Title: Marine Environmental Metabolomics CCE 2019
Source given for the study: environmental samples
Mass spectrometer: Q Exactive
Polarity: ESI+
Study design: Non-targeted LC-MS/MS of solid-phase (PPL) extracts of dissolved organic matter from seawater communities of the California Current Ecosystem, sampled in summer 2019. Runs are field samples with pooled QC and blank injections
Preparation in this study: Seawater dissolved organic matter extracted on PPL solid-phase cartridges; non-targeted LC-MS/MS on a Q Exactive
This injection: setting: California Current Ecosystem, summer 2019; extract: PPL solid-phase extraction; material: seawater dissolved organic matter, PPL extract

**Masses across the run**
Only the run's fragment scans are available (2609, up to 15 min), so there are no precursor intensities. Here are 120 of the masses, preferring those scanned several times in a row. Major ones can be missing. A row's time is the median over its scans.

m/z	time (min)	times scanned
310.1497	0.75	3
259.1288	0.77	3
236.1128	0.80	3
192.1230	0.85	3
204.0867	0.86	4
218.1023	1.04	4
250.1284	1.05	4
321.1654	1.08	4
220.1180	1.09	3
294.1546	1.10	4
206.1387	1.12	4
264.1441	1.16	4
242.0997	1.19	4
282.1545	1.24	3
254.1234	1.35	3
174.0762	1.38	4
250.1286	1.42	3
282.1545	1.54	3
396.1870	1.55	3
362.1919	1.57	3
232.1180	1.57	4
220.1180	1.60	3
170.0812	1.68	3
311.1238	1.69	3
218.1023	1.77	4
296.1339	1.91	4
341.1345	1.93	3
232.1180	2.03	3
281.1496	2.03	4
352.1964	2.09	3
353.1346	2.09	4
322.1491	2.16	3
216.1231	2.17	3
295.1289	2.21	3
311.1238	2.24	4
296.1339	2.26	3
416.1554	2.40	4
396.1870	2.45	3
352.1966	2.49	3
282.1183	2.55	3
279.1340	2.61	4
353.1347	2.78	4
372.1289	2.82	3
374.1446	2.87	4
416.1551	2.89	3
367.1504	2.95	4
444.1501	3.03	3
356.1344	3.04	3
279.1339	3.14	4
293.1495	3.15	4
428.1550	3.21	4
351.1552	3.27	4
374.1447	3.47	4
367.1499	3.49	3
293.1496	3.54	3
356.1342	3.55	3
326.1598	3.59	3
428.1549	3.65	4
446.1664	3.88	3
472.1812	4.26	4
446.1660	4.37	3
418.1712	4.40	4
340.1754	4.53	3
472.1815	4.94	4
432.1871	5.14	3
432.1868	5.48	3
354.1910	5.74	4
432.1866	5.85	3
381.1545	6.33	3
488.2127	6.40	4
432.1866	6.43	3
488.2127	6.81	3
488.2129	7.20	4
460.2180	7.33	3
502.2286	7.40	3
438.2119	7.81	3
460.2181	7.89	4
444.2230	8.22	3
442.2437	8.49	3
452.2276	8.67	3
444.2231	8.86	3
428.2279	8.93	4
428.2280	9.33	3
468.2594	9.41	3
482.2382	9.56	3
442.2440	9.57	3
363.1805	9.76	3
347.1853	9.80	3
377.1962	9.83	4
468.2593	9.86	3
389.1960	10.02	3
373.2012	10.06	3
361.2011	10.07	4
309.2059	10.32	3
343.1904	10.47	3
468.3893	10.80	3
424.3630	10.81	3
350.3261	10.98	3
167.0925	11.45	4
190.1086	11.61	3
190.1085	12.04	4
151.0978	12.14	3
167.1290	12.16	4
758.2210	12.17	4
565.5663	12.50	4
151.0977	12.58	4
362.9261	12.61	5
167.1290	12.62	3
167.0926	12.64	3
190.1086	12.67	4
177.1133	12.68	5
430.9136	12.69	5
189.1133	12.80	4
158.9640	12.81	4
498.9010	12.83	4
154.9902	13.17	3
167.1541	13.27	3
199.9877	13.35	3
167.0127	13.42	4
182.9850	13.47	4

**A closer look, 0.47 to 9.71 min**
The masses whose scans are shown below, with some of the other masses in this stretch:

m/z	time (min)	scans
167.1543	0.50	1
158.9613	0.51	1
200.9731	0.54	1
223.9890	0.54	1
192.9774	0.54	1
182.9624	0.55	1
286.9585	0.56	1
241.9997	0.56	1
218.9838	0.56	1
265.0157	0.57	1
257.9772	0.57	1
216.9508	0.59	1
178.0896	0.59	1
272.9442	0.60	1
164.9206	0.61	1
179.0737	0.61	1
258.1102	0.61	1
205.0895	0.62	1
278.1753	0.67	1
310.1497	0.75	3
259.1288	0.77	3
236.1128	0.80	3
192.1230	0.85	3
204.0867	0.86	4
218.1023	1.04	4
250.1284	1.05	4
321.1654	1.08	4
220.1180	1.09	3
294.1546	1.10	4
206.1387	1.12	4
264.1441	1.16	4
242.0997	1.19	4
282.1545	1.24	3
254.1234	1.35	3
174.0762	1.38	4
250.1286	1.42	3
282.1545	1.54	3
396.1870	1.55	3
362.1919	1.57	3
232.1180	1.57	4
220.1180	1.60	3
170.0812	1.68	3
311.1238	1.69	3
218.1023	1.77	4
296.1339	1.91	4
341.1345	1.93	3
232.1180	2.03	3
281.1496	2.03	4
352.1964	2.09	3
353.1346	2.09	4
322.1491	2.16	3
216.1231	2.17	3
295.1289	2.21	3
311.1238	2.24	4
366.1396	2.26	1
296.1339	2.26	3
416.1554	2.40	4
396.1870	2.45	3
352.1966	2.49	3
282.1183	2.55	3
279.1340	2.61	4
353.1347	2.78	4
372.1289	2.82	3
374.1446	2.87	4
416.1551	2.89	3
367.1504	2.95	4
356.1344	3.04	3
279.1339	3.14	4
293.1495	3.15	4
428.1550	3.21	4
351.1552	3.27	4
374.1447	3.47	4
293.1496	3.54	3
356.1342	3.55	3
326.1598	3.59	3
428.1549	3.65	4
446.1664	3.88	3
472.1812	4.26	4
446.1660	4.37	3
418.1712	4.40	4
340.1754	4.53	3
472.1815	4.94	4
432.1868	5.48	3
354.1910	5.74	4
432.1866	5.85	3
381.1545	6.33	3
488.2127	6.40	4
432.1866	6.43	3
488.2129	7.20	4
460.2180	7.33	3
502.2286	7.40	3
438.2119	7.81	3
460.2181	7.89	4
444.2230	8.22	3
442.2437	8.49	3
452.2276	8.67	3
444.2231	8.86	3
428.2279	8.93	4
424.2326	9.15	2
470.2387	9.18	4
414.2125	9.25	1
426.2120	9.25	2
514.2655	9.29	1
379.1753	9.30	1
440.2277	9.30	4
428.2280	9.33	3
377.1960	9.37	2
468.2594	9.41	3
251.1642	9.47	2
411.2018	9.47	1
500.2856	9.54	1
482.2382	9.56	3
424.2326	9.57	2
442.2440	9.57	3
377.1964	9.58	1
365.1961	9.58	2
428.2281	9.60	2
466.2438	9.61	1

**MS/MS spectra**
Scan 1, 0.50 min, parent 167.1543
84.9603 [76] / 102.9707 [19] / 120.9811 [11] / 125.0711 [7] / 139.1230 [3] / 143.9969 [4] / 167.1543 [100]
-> Reads as inorganic or metal-containing ion. A better scan would help confirm this. (p = 0.78)

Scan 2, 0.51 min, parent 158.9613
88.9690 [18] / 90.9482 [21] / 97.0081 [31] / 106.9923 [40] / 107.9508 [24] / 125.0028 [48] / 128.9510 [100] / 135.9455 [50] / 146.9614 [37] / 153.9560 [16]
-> Reads as salt cluster ion. (p = 0.97)

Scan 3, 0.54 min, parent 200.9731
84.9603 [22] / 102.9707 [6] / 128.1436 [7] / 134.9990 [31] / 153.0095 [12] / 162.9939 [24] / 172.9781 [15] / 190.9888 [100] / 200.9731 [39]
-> Reads as calcium adduct ion (CaC8H3NO3+). (p = 0.93)

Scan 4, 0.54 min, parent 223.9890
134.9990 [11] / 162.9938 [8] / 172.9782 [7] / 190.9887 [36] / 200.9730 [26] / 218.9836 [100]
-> Reads as metal adduct ion. (p = 0.58)

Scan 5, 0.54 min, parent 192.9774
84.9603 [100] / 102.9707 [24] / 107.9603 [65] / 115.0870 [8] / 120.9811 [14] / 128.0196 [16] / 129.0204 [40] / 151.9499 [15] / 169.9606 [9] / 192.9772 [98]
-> Reads as calcium adduct ion (CaC3H4N3O3Na+). (p = 0.76)

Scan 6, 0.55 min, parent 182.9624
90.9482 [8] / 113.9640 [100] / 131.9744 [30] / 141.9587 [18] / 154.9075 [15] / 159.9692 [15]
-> Reads as inorganic or metal-containing ion. (p = 0.80)

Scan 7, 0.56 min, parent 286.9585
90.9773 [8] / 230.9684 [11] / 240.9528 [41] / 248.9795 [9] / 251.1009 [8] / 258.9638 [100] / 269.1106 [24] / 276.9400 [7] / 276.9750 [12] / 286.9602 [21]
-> Reads as inorganic or metal-containing ion. (p = 0.80)

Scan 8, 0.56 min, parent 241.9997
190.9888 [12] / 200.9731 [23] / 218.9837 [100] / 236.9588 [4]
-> Reads as inorganic or metal-containing ion. (p = 0.80)

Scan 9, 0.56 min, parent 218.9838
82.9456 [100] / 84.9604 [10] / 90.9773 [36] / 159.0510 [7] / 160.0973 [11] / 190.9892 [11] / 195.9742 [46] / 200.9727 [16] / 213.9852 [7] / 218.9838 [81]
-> Reads as inorganic or metal-containing ion. (p = 0.80)

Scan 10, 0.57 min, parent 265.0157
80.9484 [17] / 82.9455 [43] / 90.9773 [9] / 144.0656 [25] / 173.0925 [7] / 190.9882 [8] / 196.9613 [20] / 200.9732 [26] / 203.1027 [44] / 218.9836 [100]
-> Not annotated.

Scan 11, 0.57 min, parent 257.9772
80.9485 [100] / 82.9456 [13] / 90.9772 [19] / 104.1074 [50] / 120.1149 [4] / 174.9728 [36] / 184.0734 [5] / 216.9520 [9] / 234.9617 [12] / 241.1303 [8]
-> Reads as inorganic or metal-containing ion. (p = 0.80)

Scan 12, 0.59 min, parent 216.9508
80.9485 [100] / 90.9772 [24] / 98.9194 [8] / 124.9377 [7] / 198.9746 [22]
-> Reads as inorganic or metal-containing ion. (p = 0.80)

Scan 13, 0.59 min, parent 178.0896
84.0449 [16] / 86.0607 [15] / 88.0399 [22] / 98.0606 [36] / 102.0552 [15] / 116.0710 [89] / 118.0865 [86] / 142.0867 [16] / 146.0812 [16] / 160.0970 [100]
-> Tentative composition C7H16NO2S+. (p = 0.72).
Assigned peaks:
84.0449 C4H6NO+
86.0607 C4H8NO+ (C3H8OS lost)
88.0399 C3H6NO2+ (C4H10S lost)
98.0606 C5H8NO+
102.0552 C4H8NO2+ (C3H8S lost)
116.0710 C5H10NO2+ (C2H6S lost)
118.0865 C5H12NO2+ (C2H4S lost)
142.0867 C7H12NO2+

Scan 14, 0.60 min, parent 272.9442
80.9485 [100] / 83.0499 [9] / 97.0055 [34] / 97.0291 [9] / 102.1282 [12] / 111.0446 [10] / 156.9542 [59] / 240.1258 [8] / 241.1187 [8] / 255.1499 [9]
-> Reads as inorganic or metal-containing ion. A better scan would help confirm this. (p = 0.78)

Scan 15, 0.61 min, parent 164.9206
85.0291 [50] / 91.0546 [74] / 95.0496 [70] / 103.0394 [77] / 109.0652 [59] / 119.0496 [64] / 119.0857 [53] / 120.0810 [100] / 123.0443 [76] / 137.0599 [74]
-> Not annotated.

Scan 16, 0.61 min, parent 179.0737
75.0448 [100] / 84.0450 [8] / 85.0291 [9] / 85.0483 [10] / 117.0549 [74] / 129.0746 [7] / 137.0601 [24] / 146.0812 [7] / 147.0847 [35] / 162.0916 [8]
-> Ion C7H15O3S+, likely [M]+ of C7H15O3S; structure open. (p = 0.77).
Chance of each structure for C7H15O3S [M]+:
(4-carboxy-3-hydroxybutyl)-dimethylsulfanium, C[S+](C)CCC(O)CC(=O)O 0.37
COC(=O)C(O)CC[S+](C)C (in silico) 0.03
not listed 0.60
Assigned peaks:
75.0448 C3H7O2+
85.0291 C4H5O2+
117.0549 C5H9O3+ (C2H6S lost)

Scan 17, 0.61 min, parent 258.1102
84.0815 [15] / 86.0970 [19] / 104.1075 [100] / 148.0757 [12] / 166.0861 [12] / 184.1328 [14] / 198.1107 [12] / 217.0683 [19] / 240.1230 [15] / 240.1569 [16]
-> Ion formula C8H21NO6P+; adduct and structure open. (p = 0.98). Class: Glycerophospholipids. A better scan would help confirm this.
Assigned peaks:
84.0815 C5H10N+
86.0970 C5H12N+
104.1075 C5H14NO+

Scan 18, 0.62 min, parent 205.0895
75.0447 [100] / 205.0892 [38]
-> Tentative composition C8H14NO5+. What was isolated is the M+1 isotope of that ion. (p = 0.71)

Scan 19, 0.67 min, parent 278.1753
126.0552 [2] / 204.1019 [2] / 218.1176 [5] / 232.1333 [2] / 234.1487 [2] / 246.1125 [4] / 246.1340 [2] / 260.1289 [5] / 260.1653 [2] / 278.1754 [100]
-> Tentative composition C16H24NO3+. (p = 0.89).
Assigned peaks:
126.0552 C6H8NO2+
204.1019 C12H14NO2+ (C4H10O lost)
218.1176 C13H16NO2+ (C3H8O lost)
232.1333 C14H18NO2+ (C2H6O lost)
234.1487 C14H20NO2+ (C2H4O lost)
260.1653 C16H22NO2+ (H2O lost)
278.1754 C16H24NO3+ (precursor)

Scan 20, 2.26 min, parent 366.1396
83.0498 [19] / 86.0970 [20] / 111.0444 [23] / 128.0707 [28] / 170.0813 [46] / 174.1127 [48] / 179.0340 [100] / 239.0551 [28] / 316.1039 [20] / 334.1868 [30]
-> Tentative composition C14H24NO10+. (p = 0.66).
Assigned peaks:
83.0498 C5H7O+
86.0970 C5H12N+
111.0444 C6H7O2+
128.0707 C6H10NO2+
170.0813 C8H12NO3+
174.1127 C8H16NO3+
179.0340 C9H7O4+
239.0551 C11H11O6+
316.1039 C13H18NO8+

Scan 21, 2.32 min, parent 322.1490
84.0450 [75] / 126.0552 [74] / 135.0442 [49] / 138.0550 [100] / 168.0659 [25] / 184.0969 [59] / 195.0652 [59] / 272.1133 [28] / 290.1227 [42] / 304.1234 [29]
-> Ion C13H24NO8+, likely [M+H]+ of C13H23NO8; structure open. (p = 0.89).
Assigned peaks:
84.0450 C4H6NO+
126.0552 C6H8NO2+
135.0442 C8H7O2+
138.0550 C7H8NO2+
168.0659 C8H10NO3+
184.0969 C9H14NO3+
195.0652 C10H11O4+
272.1133 C12H18NO6+

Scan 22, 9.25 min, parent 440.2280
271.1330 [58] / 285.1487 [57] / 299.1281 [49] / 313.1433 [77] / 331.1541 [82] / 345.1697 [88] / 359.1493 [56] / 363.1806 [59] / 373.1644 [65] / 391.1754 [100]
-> Ion C22H34NO8+, likely [M+NH4]+ of C22H30O8; structure open. (p = 0.99).
Assigned peaks:
313.1433 C19H21O4+
331.1541 C19H23O5+
345.1697 C20H25O5+
359.1493 C20H23O6+
363.1806 C20H27O6+ (C2H7NO2 lost)
373.1644 C21H25O6+
391.1754 C21H27O7+

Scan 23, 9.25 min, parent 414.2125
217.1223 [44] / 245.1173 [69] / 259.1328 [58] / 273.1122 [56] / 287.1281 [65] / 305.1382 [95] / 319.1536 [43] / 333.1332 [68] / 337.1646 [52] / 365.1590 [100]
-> Ion C20H32NO8+, likely [M+NH4]+ of C20H28O8; structure open. (p = 0.98).
Assigned peaks:
217.1223 C14H17O2+
287.1281 C17H19O4+
305.1382 C17H21O5+
333.1332 C18H21O6+
337.1646 C18H25O6+ (C2H7NO2 lost)
365.1590 C19H25O7+

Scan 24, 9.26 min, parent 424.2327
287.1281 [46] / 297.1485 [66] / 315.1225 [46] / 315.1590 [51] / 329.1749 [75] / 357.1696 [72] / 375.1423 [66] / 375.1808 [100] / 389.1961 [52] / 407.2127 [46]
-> Ion C22H34NO7+, likely [M+NH4]+ of C22H30O7; structure open. (p = 0.94).
Assigned peaks:
297.1485 C19H21O3+
315.1590 C19H23O4+
329.1749 C20H25O4+
357.1696 C21H25O5+
375.1808 C21H27O6+
389.1961 C22H29O6+ (H2O + NH3 lost)

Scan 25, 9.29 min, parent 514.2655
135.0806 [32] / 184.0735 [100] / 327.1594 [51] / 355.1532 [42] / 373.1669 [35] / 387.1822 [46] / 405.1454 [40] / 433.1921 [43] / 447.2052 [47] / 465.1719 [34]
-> By mass alone: 135.0806 C9H11O+.

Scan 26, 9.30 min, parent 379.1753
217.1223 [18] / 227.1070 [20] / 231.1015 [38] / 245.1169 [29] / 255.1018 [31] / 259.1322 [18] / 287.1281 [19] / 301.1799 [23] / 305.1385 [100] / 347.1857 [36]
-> Ion C20H27O7+, likely [M+H]+ of C20H26O7; structure open. (p = 0.91).
Chance of each structure for C20H26O7 [M+H]+:
COC(=O)CC1OC(=O)C=C2C3(C)CCCC(C)(C(C)=O)C3C(O)C3OC213 0.18
not listed 0.82
Assigned peaks:
217.1223 C14H17O2+
227.1070 C15H15O2+
231.1015 C14H15O3+
287.1281 C17H19O4+ (C3H8O3 lost)
301.1799 C19H25O3+ (CH2O4 lost)
305.1385 C17H21O5+ (C3H6O2 lost)

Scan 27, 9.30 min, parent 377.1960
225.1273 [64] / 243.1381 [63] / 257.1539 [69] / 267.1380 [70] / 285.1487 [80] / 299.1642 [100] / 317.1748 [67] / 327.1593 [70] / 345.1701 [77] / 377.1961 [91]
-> Ion formula C21H29O6+; adduct and structure open. (p = 1.00).
Assigned peaks:
225.1273 C16H17O+
243.1381 C16H19O2+
257.1539 C17H21O2+
267.1380 C18H19O2+
285.1487 C18H21O3+ (C3H8O3 lost)
299.1642 C19H23O3+ (C2H6O3 lost)
317.1748 C19H25O4+ (C2H4O2 lost)
327.1593 C20H23O4+
345.1701 C20H25O5+ (CH4O lost)
377.1961 C21H29O6+ (precursor)

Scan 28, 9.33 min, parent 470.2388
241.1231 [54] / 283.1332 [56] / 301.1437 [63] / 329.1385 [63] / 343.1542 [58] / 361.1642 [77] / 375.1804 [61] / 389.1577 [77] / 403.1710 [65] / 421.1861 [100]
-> Ion C23H36NO9+, likely [M+NH4]+ of C23H32O9; structure open. (p = 0.97).
Assigned peaks:
241.1231 C16H17O2+
343.1542 C20H23O5+
361.1642 C20H25O6+
375.1804 C21H27O6+
421.1861 C22H29O8+

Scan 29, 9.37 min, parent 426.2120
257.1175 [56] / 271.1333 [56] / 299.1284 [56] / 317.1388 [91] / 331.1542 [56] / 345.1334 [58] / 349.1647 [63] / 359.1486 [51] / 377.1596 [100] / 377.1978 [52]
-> Ion C21H32NO8+, likely [M+NH4]+ of C21H28O8; structure open. (p = 0.97).
Assigned peaks:
299.1284 C18H19O4+
317.1388 C18H21O5+
331.1542 C19H23O5+
345.1334 C19H21O6+
349.1647 C19H25O6+ (C2H7NO2 lost)
359.1486 C20H23O6+
377.1596 C20H25O7+

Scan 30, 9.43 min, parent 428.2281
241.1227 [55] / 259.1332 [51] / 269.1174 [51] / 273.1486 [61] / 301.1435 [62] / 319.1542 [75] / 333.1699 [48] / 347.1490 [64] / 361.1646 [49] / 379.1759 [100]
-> Ion C21H34NO8+, likely [M+NH4]+ of C21H30O8; structure open. (p = 0.96).
Assigned peaks:
301.1435 C18H21O4+
319.1542 C18H23O5+
333.1699 C19H25O5+
347.1490 C19H23O6+
361.1646 C20H25O6+
379.1759 C20H27O7+

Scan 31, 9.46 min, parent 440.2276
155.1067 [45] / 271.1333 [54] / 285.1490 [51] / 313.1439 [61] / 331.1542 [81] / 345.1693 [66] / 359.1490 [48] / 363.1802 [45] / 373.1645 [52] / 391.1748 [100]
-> Ion C22H34NO8+, likely [M+NH4]+ of C22H30O8; structure open. (p = 0.98).
Assigned peaks:
155.1067 C9H15O2+
313.1439 C19H21O4+
331.1542 C19H23O5+
345.1693 C20H25O5+
359.1490 C20H23O6+
363.1802 C20H27O6+ (C2H7NO2 lost)
373.1645 C21H25O6+
391.1748 C21H27O7+

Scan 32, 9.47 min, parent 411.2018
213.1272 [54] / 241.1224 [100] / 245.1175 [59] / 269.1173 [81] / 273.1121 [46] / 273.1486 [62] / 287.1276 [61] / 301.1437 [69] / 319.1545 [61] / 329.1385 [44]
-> Ion C21H31O8+, likely [M+H]+ of C21H30O8; structure open. (p = 0.87).
Assigned peaks:
213.1272 C15H17O+
245.1175 C15H17O3+
273.1486 C17H21O3+
301.1437 C18H21O4+
319.1545 C18H23O5+ (C3H8O3 lost)
329.1385 C19H21O5+

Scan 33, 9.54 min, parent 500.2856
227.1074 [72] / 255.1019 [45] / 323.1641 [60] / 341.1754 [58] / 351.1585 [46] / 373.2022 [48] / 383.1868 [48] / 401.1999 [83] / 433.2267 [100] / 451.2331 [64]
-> Tentative composition C25H42NO9+.

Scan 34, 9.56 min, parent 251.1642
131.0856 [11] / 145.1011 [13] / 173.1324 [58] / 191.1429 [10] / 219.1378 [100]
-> Ion formula C15H23O3+; adduct and structure open. (p = 1.00).
Assigned peaks:
131.0856 C10H11+
145.1011 C11H13+
173.1324 C13H17+ (C2H6O3 lost)
191.1429 C13H19O+ (C2H4O2 lost)
219.1378 C14H19O2+ (CH4O lost)

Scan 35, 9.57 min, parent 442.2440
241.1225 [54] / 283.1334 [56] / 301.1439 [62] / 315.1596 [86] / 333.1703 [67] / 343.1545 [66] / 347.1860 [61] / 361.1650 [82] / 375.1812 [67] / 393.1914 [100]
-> Ion C22H36NO8+, likely [M+NH4]+ of C22H32O8; structure open. (p = 0.97).
Assigned peaks:
241.1225 C16H17O2+
315.1596 C19H23O4+
333.1703 C19H25O5+
343.1545 C20H23O5+
347.1860 C20H27O5+
361.1650 C20H25O6+
375.1812 C21H27O6+
393.1914 C21H29O7+

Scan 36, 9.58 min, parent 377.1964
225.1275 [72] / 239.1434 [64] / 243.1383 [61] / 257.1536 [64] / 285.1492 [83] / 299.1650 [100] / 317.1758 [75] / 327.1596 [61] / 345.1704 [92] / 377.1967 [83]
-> Ion formula C21H29O6+; adduct and structure open. (p = 1.00).
Assigned peaks:
225.1275 C16H17O+
239.1434 C17H19O+
243.1383 C16H19O2+
257.1536 C17H21O2+
285.1492 C18H21O3+ (C3H8O3 lost)
299.1650 C19H23O3+ (C2H6O3 lost)
317.1758 C19H25O4+ (C2H4O2 lost)
327.1596 C20H23O4+
345.1704 C20H25O5+ (CH4O lost)
377.1967 C21H29O6+ (precursor)

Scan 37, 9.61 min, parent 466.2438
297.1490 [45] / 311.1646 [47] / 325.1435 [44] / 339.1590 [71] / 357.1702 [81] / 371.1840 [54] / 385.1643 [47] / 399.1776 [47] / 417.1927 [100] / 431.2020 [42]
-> Ion C24H36NO8+, likely [M+NH4]+ of C24H32O8; structure open. (p = 0.96).
Assigned peaks:
339.1590 C21H23O4+
357.1702 C21H25O5+
385.1643 C22H25O6+
417.1927 C23H29O7+

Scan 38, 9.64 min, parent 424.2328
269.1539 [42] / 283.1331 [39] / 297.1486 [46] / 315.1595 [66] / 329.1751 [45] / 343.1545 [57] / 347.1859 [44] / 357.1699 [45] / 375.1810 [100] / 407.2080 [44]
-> Ion C22H34NO7+, likely [M+NH4]+ of C22H30O7; structure open. (p = 0.92).
Assigned peaks:
297.1486 C19H21O3+
315.1595 C19H23O4+
329.1751 C20H25O4+
343.1545 C20H23O5+
347.1859 C20H27O5+ (C2H7NO2 lost)
357.1699 C21H25O5+
375.1810 C21H27O6+
407.2080 C22H31O7+ (NH3 lost)

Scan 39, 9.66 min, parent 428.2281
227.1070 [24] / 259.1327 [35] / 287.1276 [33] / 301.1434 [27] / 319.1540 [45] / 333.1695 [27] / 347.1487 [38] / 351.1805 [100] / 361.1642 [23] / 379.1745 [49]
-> Ion C21H34NO8+, likely [M+NH4]+ of C21H30O8; structure open. (p = 0.96).
Assigned peaks:
227.1070 C15H15O2+
301.1434 C18H21O4+
319.1540 C18H23O5+
333.1695 C19H25O5+
347.1487 C19H23O6+
351.1805 C19H27O6+ (C2H7NO2 lost)
361.1642 C20H25O6+

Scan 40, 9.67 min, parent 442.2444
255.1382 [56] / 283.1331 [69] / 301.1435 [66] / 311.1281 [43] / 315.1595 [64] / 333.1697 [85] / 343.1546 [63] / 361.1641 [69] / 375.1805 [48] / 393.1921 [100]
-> Ion C22H36NO8+, likely [M+NH4]+ of C22H32O8; structure open. (p = 0.96).
Assigned peaks:
311.1281 C19H19O4+
315.1595 C19H23O4+
333.1697 C19H25O5+
343.1546 C20H23O5+
361.1641 C20H25O6+
375.1805 C21H27O6+
393.1921 C21H29O7+

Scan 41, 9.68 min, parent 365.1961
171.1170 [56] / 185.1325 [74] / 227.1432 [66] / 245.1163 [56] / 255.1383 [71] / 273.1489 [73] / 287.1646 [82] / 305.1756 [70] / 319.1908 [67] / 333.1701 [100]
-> Ion formula C20H29O6+; adduct and structure open. (p = 1.00).
Assigned peaks:
171.1170 C13H15+
185.1325 C14H17+
227.1432 C16H19O+
255.1383 C17H19O2+
273.1489 C17H21O3+ (C3H8O3 lost)
287.1646 C18H23O3+ (C2H6O3 lost)
305.1756 C18H25O4+ (C2H4O2 lost)
319.1908 C19H27O4+ (CH2O2 lost)
333.1701 C19H25O5+ (CH4O lost)

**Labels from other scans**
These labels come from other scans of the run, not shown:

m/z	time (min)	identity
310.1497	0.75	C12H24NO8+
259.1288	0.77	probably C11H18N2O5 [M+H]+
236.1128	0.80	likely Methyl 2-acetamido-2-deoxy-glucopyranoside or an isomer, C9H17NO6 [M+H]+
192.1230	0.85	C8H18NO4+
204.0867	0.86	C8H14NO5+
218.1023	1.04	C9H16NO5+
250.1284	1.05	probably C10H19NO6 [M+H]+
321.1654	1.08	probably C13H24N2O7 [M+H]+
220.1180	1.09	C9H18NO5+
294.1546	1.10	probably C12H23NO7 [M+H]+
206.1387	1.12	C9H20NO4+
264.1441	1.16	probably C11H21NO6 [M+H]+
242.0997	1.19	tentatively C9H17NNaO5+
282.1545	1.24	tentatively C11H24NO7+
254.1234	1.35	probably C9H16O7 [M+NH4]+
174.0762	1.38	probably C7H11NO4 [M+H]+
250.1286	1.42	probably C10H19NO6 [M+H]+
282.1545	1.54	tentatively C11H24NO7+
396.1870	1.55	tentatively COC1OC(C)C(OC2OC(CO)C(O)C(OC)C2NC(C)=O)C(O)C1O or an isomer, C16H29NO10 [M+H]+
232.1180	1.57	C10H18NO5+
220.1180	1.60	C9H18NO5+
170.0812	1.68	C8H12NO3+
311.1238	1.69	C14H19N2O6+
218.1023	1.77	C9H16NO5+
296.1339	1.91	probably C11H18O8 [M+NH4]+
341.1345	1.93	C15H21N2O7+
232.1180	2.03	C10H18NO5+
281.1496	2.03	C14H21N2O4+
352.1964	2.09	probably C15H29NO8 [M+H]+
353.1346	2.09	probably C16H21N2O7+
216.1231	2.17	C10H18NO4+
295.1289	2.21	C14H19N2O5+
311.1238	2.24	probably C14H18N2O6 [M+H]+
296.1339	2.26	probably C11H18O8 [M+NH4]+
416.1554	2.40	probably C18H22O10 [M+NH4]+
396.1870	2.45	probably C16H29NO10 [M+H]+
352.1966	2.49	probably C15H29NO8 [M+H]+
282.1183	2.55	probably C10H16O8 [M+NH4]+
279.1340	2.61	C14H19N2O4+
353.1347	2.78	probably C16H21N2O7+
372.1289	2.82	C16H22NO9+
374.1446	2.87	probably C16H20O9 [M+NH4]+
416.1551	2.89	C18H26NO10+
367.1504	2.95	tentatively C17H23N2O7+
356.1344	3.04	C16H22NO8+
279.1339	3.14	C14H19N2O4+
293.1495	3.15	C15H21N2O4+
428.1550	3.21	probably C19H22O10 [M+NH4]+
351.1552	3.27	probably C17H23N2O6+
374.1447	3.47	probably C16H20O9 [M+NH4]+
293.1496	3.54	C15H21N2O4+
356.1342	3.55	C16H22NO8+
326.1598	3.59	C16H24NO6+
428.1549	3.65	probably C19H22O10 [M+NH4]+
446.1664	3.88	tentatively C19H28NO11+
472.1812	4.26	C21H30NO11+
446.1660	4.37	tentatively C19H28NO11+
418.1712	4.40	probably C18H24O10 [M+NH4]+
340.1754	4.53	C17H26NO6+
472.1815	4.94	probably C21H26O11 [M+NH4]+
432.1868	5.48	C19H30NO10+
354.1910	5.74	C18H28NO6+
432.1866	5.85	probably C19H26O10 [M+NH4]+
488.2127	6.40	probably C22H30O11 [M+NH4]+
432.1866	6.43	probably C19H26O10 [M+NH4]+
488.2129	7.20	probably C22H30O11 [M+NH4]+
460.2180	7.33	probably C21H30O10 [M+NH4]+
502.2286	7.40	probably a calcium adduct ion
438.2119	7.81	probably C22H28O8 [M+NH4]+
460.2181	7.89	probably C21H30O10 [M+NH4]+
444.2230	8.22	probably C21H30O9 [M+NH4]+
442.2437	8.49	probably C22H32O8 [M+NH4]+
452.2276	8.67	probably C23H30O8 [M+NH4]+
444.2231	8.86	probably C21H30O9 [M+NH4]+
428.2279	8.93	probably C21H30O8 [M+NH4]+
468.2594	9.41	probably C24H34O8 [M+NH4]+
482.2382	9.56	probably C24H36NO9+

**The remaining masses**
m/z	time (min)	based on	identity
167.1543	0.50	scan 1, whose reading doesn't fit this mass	unknown
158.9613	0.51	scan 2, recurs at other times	probably a salt cluster ion (perhaps background, or a peak's tail)
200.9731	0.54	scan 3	probably a calcium adduct ion
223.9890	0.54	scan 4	probably a metal adduct ion
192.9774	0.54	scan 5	probably a calcium adduct ion
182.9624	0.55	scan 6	probably an inorganic or metal-containing ion
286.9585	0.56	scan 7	probably an inorganic or metal-containing ion
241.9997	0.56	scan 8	probably an inorganic or metal-containing ion
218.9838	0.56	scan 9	probably an inorganic or metal-containing ion
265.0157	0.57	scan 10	unknown
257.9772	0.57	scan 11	probably an inorganic or metal-containing ion
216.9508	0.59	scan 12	probably an inorganic or metal-containing ion
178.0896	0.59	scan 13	tentatively C7H16NO2S+
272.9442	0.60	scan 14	probably an inorganic or metal-containing ion
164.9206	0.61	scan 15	unknown
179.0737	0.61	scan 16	probably C7H15O3S [M]+
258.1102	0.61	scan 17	probably C8H21NO6P+
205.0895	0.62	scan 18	perhaps an isotope peak of C8H14NO5+
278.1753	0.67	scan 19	tentatively C16H24NO3+
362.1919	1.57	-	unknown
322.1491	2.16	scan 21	probably C13H23NO8 [M+H]+
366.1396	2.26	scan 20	tentatively C14H24NO10+
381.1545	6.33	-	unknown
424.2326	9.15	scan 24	probably C22H30O7 [M+NH4]+
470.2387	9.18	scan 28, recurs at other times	probably C23H32O9 [M+NH4]+ (perhaps background, or a peak's tail)
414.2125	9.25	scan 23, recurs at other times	probably C20H28O8 [M+NH4]+ (perhaps background, or a peak's tail)
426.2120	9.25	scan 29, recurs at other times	probably C21H28O8 [M+NH4]+ (perhaps background, or a peak's tail)
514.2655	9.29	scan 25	unknown
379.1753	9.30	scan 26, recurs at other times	probably C20H26O7 [M+H]+ (perhaps background, or a peak's tail)
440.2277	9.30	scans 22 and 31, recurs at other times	probably C22H30O8 [M+NH4]+ (perhaps background, or a peak's tail)
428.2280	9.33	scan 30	probably C21H30O8 [M+NH4]+
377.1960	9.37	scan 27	C21H29O6+
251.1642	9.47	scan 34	C15H23O3+
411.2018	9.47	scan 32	probably C21H30O8 [M+H]+
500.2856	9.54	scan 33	tentatively C25H42NO9+
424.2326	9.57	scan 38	probably C22H30O7 [M+NH4]+
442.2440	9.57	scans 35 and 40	probably C22H32O8 [M+NH4]+
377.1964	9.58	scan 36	C21H29O6+
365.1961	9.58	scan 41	C20H29O6+
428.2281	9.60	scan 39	probably C21H30O8 [M+NH4]+
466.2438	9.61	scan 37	probably C24H32O8 [M+NH4]+